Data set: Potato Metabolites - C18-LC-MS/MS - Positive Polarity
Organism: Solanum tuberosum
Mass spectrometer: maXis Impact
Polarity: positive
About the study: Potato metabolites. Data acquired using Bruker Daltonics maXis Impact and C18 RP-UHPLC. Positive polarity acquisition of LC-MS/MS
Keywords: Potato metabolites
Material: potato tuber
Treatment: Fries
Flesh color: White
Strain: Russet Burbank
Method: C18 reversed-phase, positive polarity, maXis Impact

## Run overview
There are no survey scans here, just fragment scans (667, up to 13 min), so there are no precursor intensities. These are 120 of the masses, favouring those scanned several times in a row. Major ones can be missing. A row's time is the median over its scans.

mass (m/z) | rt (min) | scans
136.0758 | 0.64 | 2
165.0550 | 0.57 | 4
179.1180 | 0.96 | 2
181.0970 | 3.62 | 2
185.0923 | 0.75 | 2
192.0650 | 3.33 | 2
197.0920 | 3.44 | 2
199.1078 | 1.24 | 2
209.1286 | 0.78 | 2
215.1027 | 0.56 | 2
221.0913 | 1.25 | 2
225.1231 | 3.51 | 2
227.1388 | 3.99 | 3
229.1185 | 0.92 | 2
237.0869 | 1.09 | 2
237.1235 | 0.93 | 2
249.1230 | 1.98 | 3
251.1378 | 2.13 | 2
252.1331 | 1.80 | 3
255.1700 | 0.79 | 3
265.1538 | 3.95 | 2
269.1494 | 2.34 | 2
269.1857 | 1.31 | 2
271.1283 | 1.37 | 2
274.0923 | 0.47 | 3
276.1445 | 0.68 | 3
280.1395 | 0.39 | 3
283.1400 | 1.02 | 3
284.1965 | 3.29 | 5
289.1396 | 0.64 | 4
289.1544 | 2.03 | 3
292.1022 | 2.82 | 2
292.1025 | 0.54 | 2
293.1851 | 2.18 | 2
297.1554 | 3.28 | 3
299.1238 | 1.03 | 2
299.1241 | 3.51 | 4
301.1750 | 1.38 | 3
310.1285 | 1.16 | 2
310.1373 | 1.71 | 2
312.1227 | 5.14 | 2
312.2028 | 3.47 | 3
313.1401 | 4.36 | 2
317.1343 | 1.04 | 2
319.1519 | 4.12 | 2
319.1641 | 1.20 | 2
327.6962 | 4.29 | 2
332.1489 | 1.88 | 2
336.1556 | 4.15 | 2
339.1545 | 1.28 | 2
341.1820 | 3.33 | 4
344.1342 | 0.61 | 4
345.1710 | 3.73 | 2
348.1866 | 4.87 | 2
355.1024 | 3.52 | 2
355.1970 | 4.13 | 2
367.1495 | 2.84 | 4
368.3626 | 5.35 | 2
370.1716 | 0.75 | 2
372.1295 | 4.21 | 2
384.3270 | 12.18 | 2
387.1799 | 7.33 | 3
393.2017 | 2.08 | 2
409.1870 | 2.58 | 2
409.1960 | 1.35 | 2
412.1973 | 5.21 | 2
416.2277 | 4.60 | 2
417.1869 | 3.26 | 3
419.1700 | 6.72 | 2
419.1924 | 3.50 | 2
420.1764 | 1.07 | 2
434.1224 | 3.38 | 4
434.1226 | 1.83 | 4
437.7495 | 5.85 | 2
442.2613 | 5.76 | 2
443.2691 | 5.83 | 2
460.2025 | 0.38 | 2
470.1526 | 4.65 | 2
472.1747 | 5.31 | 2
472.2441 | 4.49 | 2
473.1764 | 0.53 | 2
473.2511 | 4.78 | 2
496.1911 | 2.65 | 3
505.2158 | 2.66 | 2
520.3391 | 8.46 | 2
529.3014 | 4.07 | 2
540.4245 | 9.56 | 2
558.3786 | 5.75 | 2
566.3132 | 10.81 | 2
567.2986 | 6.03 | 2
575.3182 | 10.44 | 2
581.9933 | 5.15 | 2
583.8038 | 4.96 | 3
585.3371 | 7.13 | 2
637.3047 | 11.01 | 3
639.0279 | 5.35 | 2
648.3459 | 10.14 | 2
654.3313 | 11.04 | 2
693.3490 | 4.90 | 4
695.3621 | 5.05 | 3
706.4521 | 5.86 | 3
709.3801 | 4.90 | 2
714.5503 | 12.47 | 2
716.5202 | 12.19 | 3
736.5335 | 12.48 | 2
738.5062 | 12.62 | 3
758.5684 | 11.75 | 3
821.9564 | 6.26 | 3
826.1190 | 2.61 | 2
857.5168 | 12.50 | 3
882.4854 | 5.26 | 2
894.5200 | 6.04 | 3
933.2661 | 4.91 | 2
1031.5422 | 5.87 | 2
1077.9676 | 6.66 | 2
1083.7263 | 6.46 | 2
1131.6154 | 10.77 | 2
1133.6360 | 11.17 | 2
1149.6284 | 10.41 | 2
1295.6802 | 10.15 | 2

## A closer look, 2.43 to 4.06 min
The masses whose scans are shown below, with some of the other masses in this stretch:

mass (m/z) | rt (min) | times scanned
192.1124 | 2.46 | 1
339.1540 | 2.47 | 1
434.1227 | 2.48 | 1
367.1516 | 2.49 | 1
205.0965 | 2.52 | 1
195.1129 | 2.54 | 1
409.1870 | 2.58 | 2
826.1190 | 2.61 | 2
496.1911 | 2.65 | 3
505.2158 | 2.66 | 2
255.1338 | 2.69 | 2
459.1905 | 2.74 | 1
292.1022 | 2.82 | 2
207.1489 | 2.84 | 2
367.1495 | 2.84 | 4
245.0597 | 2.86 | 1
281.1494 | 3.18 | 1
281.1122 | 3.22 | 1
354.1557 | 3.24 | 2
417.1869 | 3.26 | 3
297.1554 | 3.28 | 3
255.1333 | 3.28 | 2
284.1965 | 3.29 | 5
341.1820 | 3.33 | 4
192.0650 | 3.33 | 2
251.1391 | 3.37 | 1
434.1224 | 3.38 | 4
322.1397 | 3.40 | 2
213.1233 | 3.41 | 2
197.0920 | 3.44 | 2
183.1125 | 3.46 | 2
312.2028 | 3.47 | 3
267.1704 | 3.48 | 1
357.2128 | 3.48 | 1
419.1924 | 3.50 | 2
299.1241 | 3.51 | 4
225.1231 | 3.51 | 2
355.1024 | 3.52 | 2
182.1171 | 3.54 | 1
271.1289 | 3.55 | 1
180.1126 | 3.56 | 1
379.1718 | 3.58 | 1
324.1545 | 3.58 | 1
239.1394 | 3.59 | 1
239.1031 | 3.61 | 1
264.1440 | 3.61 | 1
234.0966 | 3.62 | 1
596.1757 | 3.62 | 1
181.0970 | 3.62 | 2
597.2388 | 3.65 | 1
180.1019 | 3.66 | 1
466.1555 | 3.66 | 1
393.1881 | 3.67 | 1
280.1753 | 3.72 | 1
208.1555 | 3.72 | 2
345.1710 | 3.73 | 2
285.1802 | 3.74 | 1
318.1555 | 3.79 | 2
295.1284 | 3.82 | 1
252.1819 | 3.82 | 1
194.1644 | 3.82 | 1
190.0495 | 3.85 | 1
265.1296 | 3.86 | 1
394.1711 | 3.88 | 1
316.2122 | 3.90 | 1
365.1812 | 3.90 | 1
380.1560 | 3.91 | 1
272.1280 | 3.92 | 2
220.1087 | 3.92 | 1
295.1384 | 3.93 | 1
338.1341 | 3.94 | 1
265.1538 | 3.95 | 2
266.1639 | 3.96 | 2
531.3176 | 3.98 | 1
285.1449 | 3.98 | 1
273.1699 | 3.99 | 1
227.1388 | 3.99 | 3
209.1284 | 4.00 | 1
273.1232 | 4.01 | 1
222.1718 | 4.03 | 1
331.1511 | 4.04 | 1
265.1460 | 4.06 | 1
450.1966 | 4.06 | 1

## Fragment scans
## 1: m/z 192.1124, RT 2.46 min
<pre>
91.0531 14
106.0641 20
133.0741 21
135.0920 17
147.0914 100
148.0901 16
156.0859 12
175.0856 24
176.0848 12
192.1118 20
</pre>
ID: Ion C10H14N3O+, likely [M+H]+ of C10H13N3O; structure open.
Fragment ions: m/z 91.0531 C7H7+ | m/z 106.0641 C7H8N+ | m/z 135.0920 C8H11N2+ | m/z 147.0914 C9H11N2+ | m/z 175.0856 C10H11N2O+ | m/z 192.1118 C10H14N3O+ precursor

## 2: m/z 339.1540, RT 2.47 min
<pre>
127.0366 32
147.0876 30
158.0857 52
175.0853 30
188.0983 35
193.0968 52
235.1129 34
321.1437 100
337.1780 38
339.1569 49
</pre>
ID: Losses from the precursor: H2O to 321.1437, C6H10O4 to 193.0968.

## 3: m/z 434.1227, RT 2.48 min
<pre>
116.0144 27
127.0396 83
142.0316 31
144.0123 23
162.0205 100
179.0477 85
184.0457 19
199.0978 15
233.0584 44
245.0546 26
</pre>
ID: Ion C16H24N3O9S+, likely [M+H]+ of C16H23N3O9S; structure open. Class: Carboxylic acids and derivatives.
Fragment ions: m/z 127.0396 C6H7O3+ | m/z 142.0316 C6H8NOS+ | m/z 144.0123 C5H6NO2S+ | m/z 179.0477 C5H11N2O3S+ | m/z 184.0457 C4H10NO7+ | m/z 199.0978 C10H15O4+

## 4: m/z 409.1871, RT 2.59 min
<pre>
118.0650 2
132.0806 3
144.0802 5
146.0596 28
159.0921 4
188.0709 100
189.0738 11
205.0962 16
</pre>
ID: Ion formula C22H25N4O4+; adduct and structure open. Class: Indoles and derivatives.
Fragment ions: m/z 144.0802 C10H10N+ | m/z 146.0596 C9H8NO+ | m/z 188.0709 C11H10NO2+ | m/z 205.0962 C11H13N2O2+

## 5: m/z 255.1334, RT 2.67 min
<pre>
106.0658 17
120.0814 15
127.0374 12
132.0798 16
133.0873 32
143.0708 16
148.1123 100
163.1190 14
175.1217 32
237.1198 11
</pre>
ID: Ion C12H19N2O4+, likely [M+H]+ of C12H18N2O4; structure open.
Fragment ions: m/z 106.0658 C7H8N+ | m/z 120.0814 C8H10N+ | m/z 132.0798 C9H10N+ | m/z 143.0708 C7H11O3+ | m/z 148.1123 C10H14N+ | m/z 175.1217 C11H15N2+
Candidates for C12H18N2O4 [M+H]+, with the chance of each: pyrraline, NC(CCCCn1c(C=O)ccc1CO)C(=O)O (0.14) | none of these (0.86)

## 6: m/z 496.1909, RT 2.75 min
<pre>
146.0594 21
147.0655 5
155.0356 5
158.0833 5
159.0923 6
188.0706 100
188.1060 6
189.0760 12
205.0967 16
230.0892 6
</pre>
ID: Ion C22H30N3O10+, likely [M+H]+ of C22H29N3O10; structure open.
Fragment ions: m/z 146.0594 C9H8NO+ | m/z 159.0923 C10H11N2+ | m/z 188.0706 C11H10NO2+ | m/z 188.1060 C12H14NO+ | m/z 205.0967 C11H13N2O2+

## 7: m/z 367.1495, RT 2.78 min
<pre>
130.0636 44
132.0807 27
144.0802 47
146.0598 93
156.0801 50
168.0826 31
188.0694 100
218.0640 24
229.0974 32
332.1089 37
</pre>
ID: Formula C17H22N2O7, ion [M+H]+. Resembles 1-beta-D-Glucopyranosyl-L-tryptophan (NC(Cc1cn(C2OC(CO)C(O)C(O)C2O)c2ccccc12)C(=O)O) but not peak for peak; possibly an isomer.
Fragment ions: m/z 132.0807 C9H10N+ | m/z 144.0802 C10H10N+ | m/z 146.0598 C9H8NO+ | m/z 156.0801 C11H10N+ | m/z 188.0694 C11H10NO2+ | m/z 229.0974 C13H13N2O2+

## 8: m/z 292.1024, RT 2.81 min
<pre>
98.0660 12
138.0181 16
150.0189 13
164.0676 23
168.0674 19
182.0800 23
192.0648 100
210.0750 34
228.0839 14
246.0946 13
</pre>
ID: Ion formula C11H18NO8+; adduct and structure open.
Fragment ions: m/z 138.0181 C6H4NO3+ | m/z 150.0189 C7H4NO3+ | m/z 182.0800 C9H12NO3+ | m/z 192.0648 C10H10NO3+ | m/z 210.0750 C10H12NO4+
Candidates for C11H17NO8 [M+H]+, with the chance of each: neodysiherbaine A, NC(CC1(C(=O)O)CC2OCC(O)C(O)C2O1)C(=O)O (0.14) | N-Fructosyl pyroglutamate, O=C(O)C1CCC(=O)N1CC1(O)OC(CO)C(O)C1O (0.05) | none of these (0.81)

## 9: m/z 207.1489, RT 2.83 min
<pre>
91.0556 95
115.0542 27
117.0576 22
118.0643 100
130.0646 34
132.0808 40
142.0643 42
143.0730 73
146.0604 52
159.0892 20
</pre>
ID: Ion C12H19N2O+, likely [M+H]+ of C12H18N2O; structure open.
Fragment ions: m/z 115.0542 C9H7+ | m/z 117.0576 C8H7N+• | m/z 118.0643 C8H8N+ | m/z 130.0646 C9H8N+ | m/z 132.0808 C9H10N+ | m/z 143.0730 C10H9N+•

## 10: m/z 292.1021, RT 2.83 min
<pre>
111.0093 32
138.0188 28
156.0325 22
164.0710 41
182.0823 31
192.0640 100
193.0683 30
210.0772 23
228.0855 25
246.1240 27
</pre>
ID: Ion formula probably C11H18NO8+.
Fragment ions: m/z 138.0188 C6H4NO3+ | m/z 164.0710 C9H10NO2+ | m/z 182.0823 C9H12NO3+ | m/z 192.0640 C10H10NO3+ | m/z 210.0772 C10H12NO4+ | m/z 228.0855 C10H14NO5+
Candidates for C11H17NO8 [M+H]+, with the chance of each: neodysiherbaine A, NC(CC1(C(=O)O)CC2OCC(O)C(O)C2O1)C(=O)O (0.10) | N-Fructosyl pyroglutamate, O=C(O)C1CCC(=O)N1CC1(O)OC(CO)C(O)C1O (0.06) | O=C(CN1C(=O)CCC1C(=O)O)C(O)C(O)C(O)CO (0.04) | none of these (0.80)

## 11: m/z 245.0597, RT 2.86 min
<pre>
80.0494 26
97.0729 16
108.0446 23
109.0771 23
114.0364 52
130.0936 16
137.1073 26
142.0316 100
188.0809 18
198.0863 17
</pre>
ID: Ion formula probably C9H13N2O4S+.
Fragment ions: m/z 80.0494 C5H6N+ | m/z 108.0446 C6H6NO+ | m/z 109.0771 C6H9N2+ | m/z 114.0364 C5H8NS+ | m/z 137.1073 C8H13N2+ | m/z 142.0316 C6H8NOS+

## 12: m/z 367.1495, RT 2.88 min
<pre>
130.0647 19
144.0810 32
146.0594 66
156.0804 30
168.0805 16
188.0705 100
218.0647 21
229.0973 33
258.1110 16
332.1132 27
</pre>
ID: C17H22N2O7, [M+H]+: 1-beta-D-Glucopyranosyl-L-tryptophan or an isomer (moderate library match). NC(Cc1cn(C2OC(CO)C(O)C(O)C2O)c2ccccc12)C(=O)O.
Fragment ions: m/z 130.0647 C9H8N+ | m/z 144.0810 C10H10N+ | m/z 146.0594 C9H8NO+ | m/z 156.0804 C11H10N+ | m/z 168.0805 C12H10N+ | m/z 188.0705 C11H10NO2+ | m/z 218.0647 C8H12NO6+ | m/z 229.0973 C13H13N2O2+ | m/z 258.1110 C15H16NO3+ | m/z 332.1132 C17H18NO6+

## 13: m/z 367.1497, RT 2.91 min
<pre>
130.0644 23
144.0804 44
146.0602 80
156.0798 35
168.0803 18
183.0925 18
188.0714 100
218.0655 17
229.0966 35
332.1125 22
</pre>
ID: Formula C17H22N2O7, ion [M+H]+. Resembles 1-beta-D-Glucopyranosyl-L-tryptophan (NC(Cc1cn(C2OC(CO)C(O)C(O)C2O)c2ccccc12)C(=O)O) but not peak for peak; possibly an isomer.
Fragment ions: m/z 130.0644 C9H8N+ | m/z 144.0804 C10H10N+ | m/z 146.0602 C9H8NO+ | m/z 156.0798 C11H10N+ | m/z 168.0803 C12H10N+ | m/z 183.0925 C12H11N2+ | m/z 188.0714 C11H10NO2+ | m/z 218.0655 C8H12NO6+ | m/z 229.0966 C13H13N2O2+ | m/z 332.1125 C17H18NO6+

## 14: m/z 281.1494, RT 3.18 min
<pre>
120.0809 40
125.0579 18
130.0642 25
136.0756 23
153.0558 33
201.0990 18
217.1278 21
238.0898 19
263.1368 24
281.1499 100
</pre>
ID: Ion formula probably C14H21N2O4+. The call may need more than this one scan.

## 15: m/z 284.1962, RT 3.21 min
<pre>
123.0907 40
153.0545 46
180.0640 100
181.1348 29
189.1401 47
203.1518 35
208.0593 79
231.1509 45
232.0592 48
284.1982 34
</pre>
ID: Ion formula C14H26N3O3+; adduct and structure open. A better scan would help confirm this.

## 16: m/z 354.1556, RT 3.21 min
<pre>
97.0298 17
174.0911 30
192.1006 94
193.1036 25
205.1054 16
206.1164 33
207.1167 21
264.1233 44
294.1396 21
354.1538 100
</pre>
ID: Losses from the precursor: C6H12O6 to 174.0911.

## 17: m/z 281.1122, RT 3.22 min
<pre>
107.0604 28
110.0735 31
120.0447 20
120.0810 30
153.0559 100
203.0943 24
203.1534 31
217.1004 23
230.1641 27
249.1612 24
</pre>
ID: Fragments with one fitting formula: 120.0810 C8H10N+. Often a marker: 120.0810 (phenylalanine immonium); isomers are possible.

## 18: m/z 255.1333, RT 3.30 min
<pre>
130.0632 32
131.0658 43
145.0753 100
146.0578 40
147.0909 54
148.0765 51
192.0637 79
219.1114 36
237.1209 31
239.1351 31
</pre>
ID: Ion formula probably C12H19N2O4+.
Fragment ions: m/z 145.0753 C9H9N2+ | m/z 147.0909 C9H11N2+ | m/z 148.0765 C9H10NO+ | m/z 219.1114 C12H15N2O2+
Candidates for C12H18N2O4 [M+H]+, with the chance of each: Midodrine, COc1ccc(OC)c(C(O)CNC(=O)CN)c1 (0.08) | O=C(CO)Nc1cccc(N(CCO)CCO)c1 (in silico) (0.03) | none of these (0.89)

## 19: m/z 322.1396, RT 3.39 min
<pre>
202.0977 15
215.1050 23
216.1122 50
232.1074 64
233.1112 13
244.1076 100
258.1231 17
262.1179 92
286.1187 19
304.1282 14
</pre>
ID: Ion C15H20N3O5+, likely [M+H]+ of C15H19N3O5; structure open.
Fragment ions: m/z 202.0977 C11H12N3O+ | m/z 216.1122 C12H14N3O+ | m/z 232.1074 C12H14N3O2+ | m/z 244.1076 C13H14N3O2+ | m/z 258.1231 C14H16N3O2+ | m/z 262.1179 C13H16N3O3+ | m/z 286.1187 C15H16N3O3+ | m/z 304.1282 C15H18N3O4+

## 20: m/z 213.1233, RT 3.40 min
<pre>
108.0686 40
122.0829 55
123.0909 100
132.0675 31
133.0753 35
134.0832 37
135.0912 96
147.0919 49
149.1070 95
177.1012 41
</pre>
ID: Ion formula C10H17N2O3+; adduct and structure open.
Fragment ions: m/z 108.0686 C6H8N2+• | m/z 122.0829 C7H10N2+• | m/z 123.0909 C7H11N2+ | m/z 132.0675 C8H8N2+• | m/z 133.0753 C8H9N2+ | m/z 134.0832 C8H10N2+• | m/z 135.0912 C8H11N2+ | m/z 147.0919 C9H11N2+ | m/z 149.1070 C9H13N2+ | m/z 177.1012 C10H13N2O+

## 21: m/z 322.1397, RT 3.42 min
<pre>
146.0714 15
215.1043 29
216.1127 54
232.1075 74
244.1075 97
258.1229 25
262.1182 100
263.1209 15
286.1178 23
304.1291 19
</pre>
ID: Ion C15H20N3O5+, likely [M+H]+ of C15H19N3O5; structure open.
Fragment ions: m/z 146.0714 C8H8N3+ | m/z 215.1043 C12H13N3O+• | m/z 216.1127 C12H14N3O+ | m/z 232.1075 C12H14N3O2+ | m/z 244.1075 C13H14N3O2+ | m/z 258.1229 C14H16N3O2+ | m/z 262.1182 C13H16N3O3+ | m/z 286.1178 C15H16N3O3+ | m/z 304.1291 C15H18N3O4+

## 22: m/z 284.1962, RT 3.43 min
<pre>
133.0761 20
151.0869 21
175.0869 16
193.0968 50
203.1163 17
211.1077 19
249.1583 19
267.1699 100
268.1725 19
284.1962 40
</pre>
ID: Ion formula C14H26N3O3+; adduct and structure open.
Fragment ions: m/z 133.0761 C8H9N2+ | m/z 151.0869 C8H11N2O+ | m/z 203.1163 C12H15N2O+ | m/z 211.1077 C10H15N2O3+ | m/z 249.1583 C14H21N2O2+ | m/z 267.1699 C14H23N2O3+ | m/z 284.1962 C14H26N3O3+ precursor

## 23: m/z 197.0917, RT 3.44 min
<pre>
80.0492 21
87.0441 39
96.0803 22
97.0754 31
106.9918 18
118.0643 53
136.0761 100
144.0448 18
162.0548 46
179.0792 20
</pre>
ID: Ion C9H13N2O3+, likely [M+H]+ of C9H12N2O3; structure open.
Fragment ions: m/z 80.0492 C5H6N+ | m/z 87.0441 C4H7O2+ | m/z 96.0803 C6H10N+ | m/z 97.0754 C5H9N2+ | m/z 118.0643 C8H8N+ | m/z 136.0761 C8H10NO+ | m/z 144.0448 C9H6NO+ | m/z 162.0548 C9H8NO2+

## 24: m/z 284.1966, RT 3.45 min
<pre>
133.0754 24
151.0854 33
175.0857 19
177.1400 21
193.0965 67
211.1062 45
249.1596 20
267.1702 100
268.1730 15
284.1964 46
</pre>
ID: Ion formula C14H26N3O3+; adduct and structure open.
Fragment ions: m/z 133.0754 C8H9N2+ | m/z 151.0854 C8H11N2O+ | m/z 211.1062 C10H15N2O3+ | m/z 249.1596 C14H21N2O2+ | m/z 267.1702 C14H23N2O3+ | m/z 284.1964 C14H26N3O3+ precursor

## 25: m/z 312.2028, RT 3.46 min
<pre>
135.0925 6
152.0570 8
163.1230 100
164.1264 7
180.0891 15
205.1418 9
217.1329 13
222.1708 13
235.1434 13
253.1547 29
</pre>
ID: Formula C14H25N5O3 ([M+H]+), rings plus double bonds: 5. No structure assigned.
Fragment ions: m/z 135.0925 C8H11N2+ | m/z 152.0570 C5H6N5O+ | m/z 163.1230 C10H15N2+ | m/z 217.1329 C13H17N2O+ | m/z 222.1708 C11H20N5+ | m/z 235.1434 C13H19N2O2+ | m/z 253.1547 C13H21N2O3+

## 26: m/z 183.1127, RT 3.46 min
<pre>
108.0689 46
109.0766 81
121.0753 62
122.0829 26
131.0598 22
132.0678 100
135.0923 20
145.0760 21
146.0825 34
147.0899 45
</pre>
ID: Ion C9H15N2O2+, likely [M+H]+ of C9H14N2O2; structure open.
Fragment ions: m/z 108.0689 C6H8N2+• | m/z 109.0766 C6H9N2+ | m/z 121.0753 C7H9N2+ | m/z 122.0829 C7H10N2+• | m/z 131.0598 C8H7N2+ | m/z 132.0678 C8H8N2+• | m/z 135.0923 C8H11N2+

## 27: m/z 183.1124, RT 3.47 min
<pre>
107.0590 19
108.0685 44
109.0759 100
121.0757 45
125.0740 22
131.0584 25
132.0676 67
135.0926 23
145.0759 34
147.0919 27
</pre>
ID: Ion C9H15N2O2+, likely [M+H]+ of C9H14N2O2; structure open.
Fragment ions: m/z 108.0685 C6H8N2+• | m/z 109.0759 C6H9N2+ | m/z 121.0757 C7H9N2+ | m/z 132.0676 C8H8N2+• | m/z 135.0926 C8H11N2+ | m/z 147.0919 C9H11N2+

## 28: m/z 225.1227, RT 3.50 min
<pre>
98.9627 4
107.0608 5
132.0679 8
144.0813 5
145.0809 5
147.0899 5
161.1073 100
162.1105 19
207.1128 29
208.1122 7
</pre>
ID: Ion C11H17N2O3+, likely [M+H]+ of C11H16N2O3; structure open.
Fragment ions: m/z 107.0608 C6H7N2+ | m/z 144.0813 C10H10N+ | m/z 161.1073 C10H13N2+ | m/z 207.1128 C11H15N2O2+

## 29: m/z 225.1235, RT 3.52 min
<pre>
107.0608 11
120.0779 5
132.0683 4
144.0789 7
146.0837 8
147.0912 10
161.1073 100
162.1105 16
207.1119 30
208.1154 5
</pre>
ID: Ion C11H17N2O3+, likely [M+H]+ of C11H16N2O3; structure open.
Fragment ions: m/z 107.0608 C6H7N2+ | m/z 147.0912 C9H11N2+ | m/z 161.1073 C10H13N2+ | m/z 207.1119 C11H15N2O2+

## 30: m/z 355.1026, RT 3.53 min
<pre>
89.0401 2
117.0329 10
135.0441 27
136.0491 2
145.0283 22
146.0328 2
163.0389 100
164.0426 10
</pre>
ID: [M+H]+ of Chlorogenic Acid (C16H18O9); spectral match. O=C(C=Cc1ccc(O)c(O)c1)OC1CC(O)(C(=O)O)CC(O)C1O The isomer Cryptochlorogenic acid (O=C(C=Cc1ccc(O)c(O)c1)OC1C(O)CC(O)(C(=O)O)CC1O) fits about as well.
Fragment ions: m/z 117.0329 C8H5O+ | m/z 135.0441 C8H7O2+ | m/z 145.0283 C9H5O2+ | m/z 163.0389 C9H7O3+

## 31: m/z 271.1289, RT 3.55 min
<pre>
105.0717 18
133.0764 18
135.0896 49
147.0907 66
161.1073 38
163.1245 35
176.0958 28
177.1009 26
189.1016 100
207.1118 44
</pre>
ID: Ion C12H19N2O5+, likely [M+H]+ of C12H18N2O5; structure open.
Fragment ions: m/z 133.0764 C8H9N2+ | m/z 147.0907 C9H11N2+ | m/z 161.1073 C10H13N2+ | m/z 177.1009 C10H13N2O+ | m/z 189.1016 C11H13N2O+ | m/z 207.1118 C11H15N2O2+

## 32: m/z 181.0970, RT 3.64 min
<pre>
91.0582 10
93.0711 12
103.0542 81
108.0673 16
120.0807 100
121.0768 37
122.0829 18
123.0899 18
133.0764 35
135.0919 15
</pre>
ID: Ion formula C9H13N2O2+; adduct and structure open.
Fragment ions: m/z 93.0711 C7H9+ | m/z 103.0542 C8H7+ | m/z 108.0673 C6H8N2+• | m/z 120.0807 C8H10N+ | m/z 121.0768 C7H9N2+ | m/z 133.0764 C8H9N2+ | m/z 135.0919 C8H11N2+

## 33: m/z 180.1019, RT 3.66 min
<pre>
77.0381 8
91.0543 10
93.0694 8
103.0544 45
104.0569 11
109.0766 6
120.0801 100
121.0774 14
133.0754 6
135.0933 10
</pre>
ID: Ion C10H14NO2+, likely [M+H]+ of C10H13NO2; structure open.
Fragment ions: m/z 77.0381 C6H5+ | m/z 91.0543 C7H7+ | m/z 93.0694 C7H9+ | m/z 103.0544 C8H7+ | m/z 120.0801 C8H10N+

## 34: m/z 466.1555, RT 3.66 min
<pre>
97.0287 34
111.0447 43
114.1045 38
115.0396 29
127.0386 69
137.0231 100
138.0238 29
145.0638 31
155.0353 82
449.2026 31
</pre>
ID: Ion formula probably C18H28NO13+.
Fragment ions: m/z 97.0287 C5H5O2+ | m/z 111.0447 C6H7O2+ | m/z 115.0396 C5H7O3+ | m/z 127.0386 C6H7O3+ | m/z 137.0231 C7H5O3+ | m/z 145.0638 C10H9O+

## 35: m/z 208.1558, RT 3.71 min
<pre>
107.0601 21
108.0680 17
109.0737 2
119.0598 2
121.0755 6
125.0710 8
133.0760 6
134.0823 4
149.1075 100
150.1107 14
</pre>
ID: Ion C10H18N5+, likely [M+H]+ of C10H17N5; structure open.
Fragment ions: m/z 107.0601 C6H7N2+ | m/z 108.0680 C6H8N2+• | m/z 121.0755 C7H9N2+ | m/z 133.0760 C8H9N2+ | m/z 149.1075 C9H13N2+

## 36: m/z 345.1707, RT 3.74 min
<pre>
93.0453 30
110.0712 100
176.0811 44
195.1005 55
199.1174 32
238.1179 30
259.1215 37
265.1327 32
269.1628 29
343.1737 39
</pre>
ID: No confident match or formula.

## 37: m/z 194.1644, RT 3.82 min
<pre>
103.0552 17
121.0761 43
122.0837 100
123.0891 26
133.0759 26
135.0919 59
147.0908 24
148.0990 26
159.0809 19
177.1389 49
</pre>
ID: Ion C11H20N3+, likely [M+H]+ of C11H19N3; structure open.
Fragment ions: m/z 103.0552 C8H7+ | m/z 121.0761 C7H9N2+ | m/z 122.0837 C7H10N2+• | m/z 135.0919 C8H11N2+ | m/z 148.0990 C9H12N2+• | m/z 177.1389 C11H17N2+

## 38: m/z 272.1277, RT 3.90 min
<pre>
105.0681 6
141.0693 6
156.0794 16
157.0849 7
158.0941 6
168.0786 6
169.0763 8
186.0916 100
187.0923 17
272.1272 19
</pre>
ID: Ion formula C16H18NO3+; adduct and structure open.
Fragment ions: m/z 141.0693 C11H9+ | m/z 186.0916 C12H12NO+ | m/z 272.1272 C16H18NO3+ precursor

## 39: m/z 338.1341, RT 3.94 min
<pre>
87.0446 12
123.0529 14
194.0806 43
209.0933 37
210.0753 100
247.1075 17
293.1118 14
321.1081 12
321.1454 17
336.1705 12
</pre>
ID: Ion formula probably C15H20N3O6+.
Fragment ions: m/z 87.0446 C4H7O2+ | m/z 194.0806 C10H12NO3+ | m/z 209.0933 C10H13N2O3+ | m/z 210.0753 C10H12NO4+ | m/z 247.1075 C13H15N2O3+ | m/z 293.1118 C14H17N2O5+ | m/z 321.1081 C15H17N2O6+

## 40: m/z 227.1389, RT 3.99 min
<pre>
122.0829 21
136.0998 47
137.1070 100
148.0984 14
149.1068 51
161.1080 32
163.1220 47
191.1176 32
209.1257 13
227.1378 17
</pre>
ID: Ion C11H19N2O3+, likely [M+H]+ of C11H18N2O3; structure open.
Fragment ions: m/z 122.0829 C7H10N2+• | m/z 136.0998 C8H12N2+• | m/z 137.1070 C8H13N2+ | m/z 148.0984 C9H12N2+• | m/z 149.1068 C9H13N2+ | m/z 161.1080 C10H13N2+ | m/z 163.1220 C10H15N2+ | m/z 191.1176 C11H15N2O+ | m/z 227.1378 C11H19N2O3+ precursor

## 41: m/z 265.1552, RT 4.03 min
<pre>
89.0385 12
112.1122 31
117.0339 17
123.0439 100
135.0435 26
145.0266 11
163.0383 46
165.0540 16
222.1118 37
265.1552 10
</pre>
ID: Ion C14H21N2O3+, likely [M+H]+ of C14H20N2O3; structure open.
Fragment ions: m/z 89.0385 C7H5+ | m/z 112.1122 C7H14N+ | m/z 117.0339 C8H5O+ | m/z 123.0439 C7H7O2+ | m/z 135.0435 C8H7O2+ | m/z 163.0383 C9H7O3+ | m/z 165.0540 C9H9O3+ | m/z 222.1118 C12H16NO3+ | m/z 265.1552 C14H21N2O3+ precursor
Candidates for C14H20N2O3 [M+H]+, with the chance of each: N-(5-aminopentyl)-3-(3,4-dihydroxyphenyl)prop-2-enamide, NCCCCCNC(=O)C=Cc1ccc(O)c(O)c1 (in silico) (0.15) | none of these (0.85)

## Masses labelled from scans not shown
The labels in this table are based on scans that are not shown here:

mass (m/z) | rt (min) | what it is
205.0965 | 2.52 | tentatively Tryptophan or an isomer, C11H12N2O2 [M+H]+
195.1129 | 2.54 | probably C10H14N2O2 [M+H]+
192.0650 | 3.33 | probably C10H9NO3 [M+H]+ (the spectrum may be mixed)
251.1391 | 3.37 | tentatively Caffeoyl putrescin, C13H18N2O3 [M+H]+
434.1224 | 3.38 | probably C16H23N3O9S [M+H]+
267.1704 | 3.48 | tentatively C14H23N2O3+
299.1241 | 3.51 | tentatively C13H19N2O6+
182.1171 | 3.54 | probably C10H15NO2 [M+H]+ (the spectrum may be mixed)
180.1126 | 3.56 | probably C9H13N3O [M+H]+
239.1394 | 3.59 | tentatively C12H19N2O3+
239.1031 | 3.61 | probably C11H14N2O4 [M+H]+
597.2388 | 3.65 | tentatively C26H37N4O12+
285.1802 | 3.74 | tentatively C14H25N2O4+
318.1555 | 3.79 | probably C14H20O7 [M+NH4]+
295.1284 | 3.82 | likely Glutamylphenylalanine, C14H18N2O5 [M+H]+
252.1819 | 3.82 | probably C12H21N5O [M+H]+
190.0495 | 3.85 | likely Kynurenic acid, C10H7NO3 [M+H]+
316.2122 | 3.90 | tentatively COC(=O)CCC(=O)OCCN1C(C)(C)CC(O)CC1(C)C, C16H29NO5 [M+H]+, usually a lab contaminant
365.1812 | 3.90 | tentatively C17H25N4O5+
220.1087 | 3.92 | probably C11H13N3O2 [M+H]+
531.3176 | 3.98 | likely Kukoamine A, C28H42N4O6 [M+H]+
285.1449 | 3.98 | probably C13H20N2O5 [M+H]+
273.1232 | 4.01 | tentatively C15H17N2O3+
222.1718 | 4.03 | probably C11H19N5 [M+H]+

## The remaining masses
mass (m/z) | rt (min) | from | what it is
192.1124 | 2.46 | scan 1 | probably C10H13N3O [M+H]+
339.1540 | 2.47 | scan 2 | not assigned
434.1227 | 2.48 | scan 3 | probably C16H23N3O9S [M+H]+
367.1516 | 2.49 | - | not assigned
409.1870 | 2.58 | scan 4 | C22H25N4O4+
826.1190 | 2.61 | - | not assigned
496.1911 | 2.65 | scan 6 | probably C22H29N3O10 [M+H]+
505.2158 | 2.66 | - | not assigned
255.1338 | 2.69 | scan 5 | probably C12H18N2O4 [M+H]+
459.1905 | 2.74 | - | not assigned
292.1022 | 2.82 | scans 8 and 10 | C11H18NO8+
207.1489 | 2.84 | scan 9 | probably C12H18N2O [M+H]+
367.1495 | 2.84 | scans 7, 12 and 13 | tentatively 1-beta-D-Glucopyranosyl-L-tryptophan or an isomer, C17H22N2O7 [M+H]+
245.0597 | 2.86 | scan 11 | tentatively C9H13N2O4S+
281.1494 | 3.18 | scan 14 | tentatively C14H21N2O4+
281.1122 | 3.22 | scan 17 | not assigned
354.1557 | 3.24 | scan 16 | not assigned
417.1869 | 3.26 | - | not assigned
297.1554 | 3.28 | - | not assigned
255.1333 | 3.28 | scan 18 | tentatively C12H19N2O4+
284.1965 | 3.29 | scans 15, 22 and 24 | probably C14H26N3O3+
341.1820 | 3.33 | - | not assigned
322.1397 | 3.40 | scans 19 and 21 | probably C15H19N3O5 [M+H]+
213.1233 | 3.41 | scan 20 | C10H17N2O3+
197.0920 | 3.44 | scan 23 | probably C9H12N2O3 [M+H]+
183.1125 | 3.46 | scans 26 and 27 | probably C9H14N2O2 [M+H]+
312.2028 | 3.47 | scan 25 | probably C14H25N5O3 [M+H]+
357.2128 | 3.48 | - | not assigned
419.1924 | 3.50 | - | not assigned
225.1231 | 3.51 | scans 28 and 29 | probably C11H16N2O3 [M+H]+
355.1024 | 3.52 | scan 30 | putatively Chlorogenic Acid or an isomer, C16H18O9 [M+H]+
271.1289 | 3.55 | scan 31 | probably C12H18N2O5 [M+H]+
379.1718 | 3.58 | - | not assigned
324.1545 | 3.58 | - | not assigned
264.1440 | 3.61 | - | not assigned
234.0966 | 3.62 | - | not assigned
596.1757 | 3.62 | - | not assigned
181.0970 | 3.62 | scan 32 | C9H13N2O2+
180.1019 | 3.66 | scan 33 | probably C10H13NO2 [M+H]+
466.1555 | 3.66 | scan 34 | tentatively C18H28NO13+
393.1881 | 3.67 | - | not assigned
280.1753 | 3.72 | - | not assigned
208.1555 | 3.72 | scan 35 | probably C10H17N5 [M+H]+
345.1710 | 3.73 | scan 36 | not assigned
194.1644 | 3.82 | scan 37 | probably C11H19N3 [M+H]+
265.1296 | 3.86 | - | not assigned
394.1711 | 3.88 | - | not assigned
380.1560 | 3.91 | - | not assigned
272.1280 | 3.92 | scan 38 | C16H18NO3+
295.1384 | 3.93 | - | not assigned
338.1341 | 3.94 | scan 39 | tentatively C15H20N3O6+
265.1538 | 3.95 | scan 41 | probably C14H20N2O3 [M+H]+
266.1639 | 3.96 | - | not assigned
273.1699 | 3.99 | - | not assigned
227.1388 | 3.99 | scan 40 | probably C11H18N2O3 [M+H]+
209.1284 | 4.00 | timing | probably [M+H-H2O]+ of the molecule that gives 227.1388 (C11H18N2O3)
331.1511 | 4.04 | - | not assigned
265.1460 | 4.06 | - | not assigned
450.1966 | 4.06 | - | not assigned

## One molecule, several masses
- At 3.99 min, 2 masses probably come from one molecule, C11H18N2O3: 227.1388 [M+H]+ and 209.1284 [M+H-H2O]+.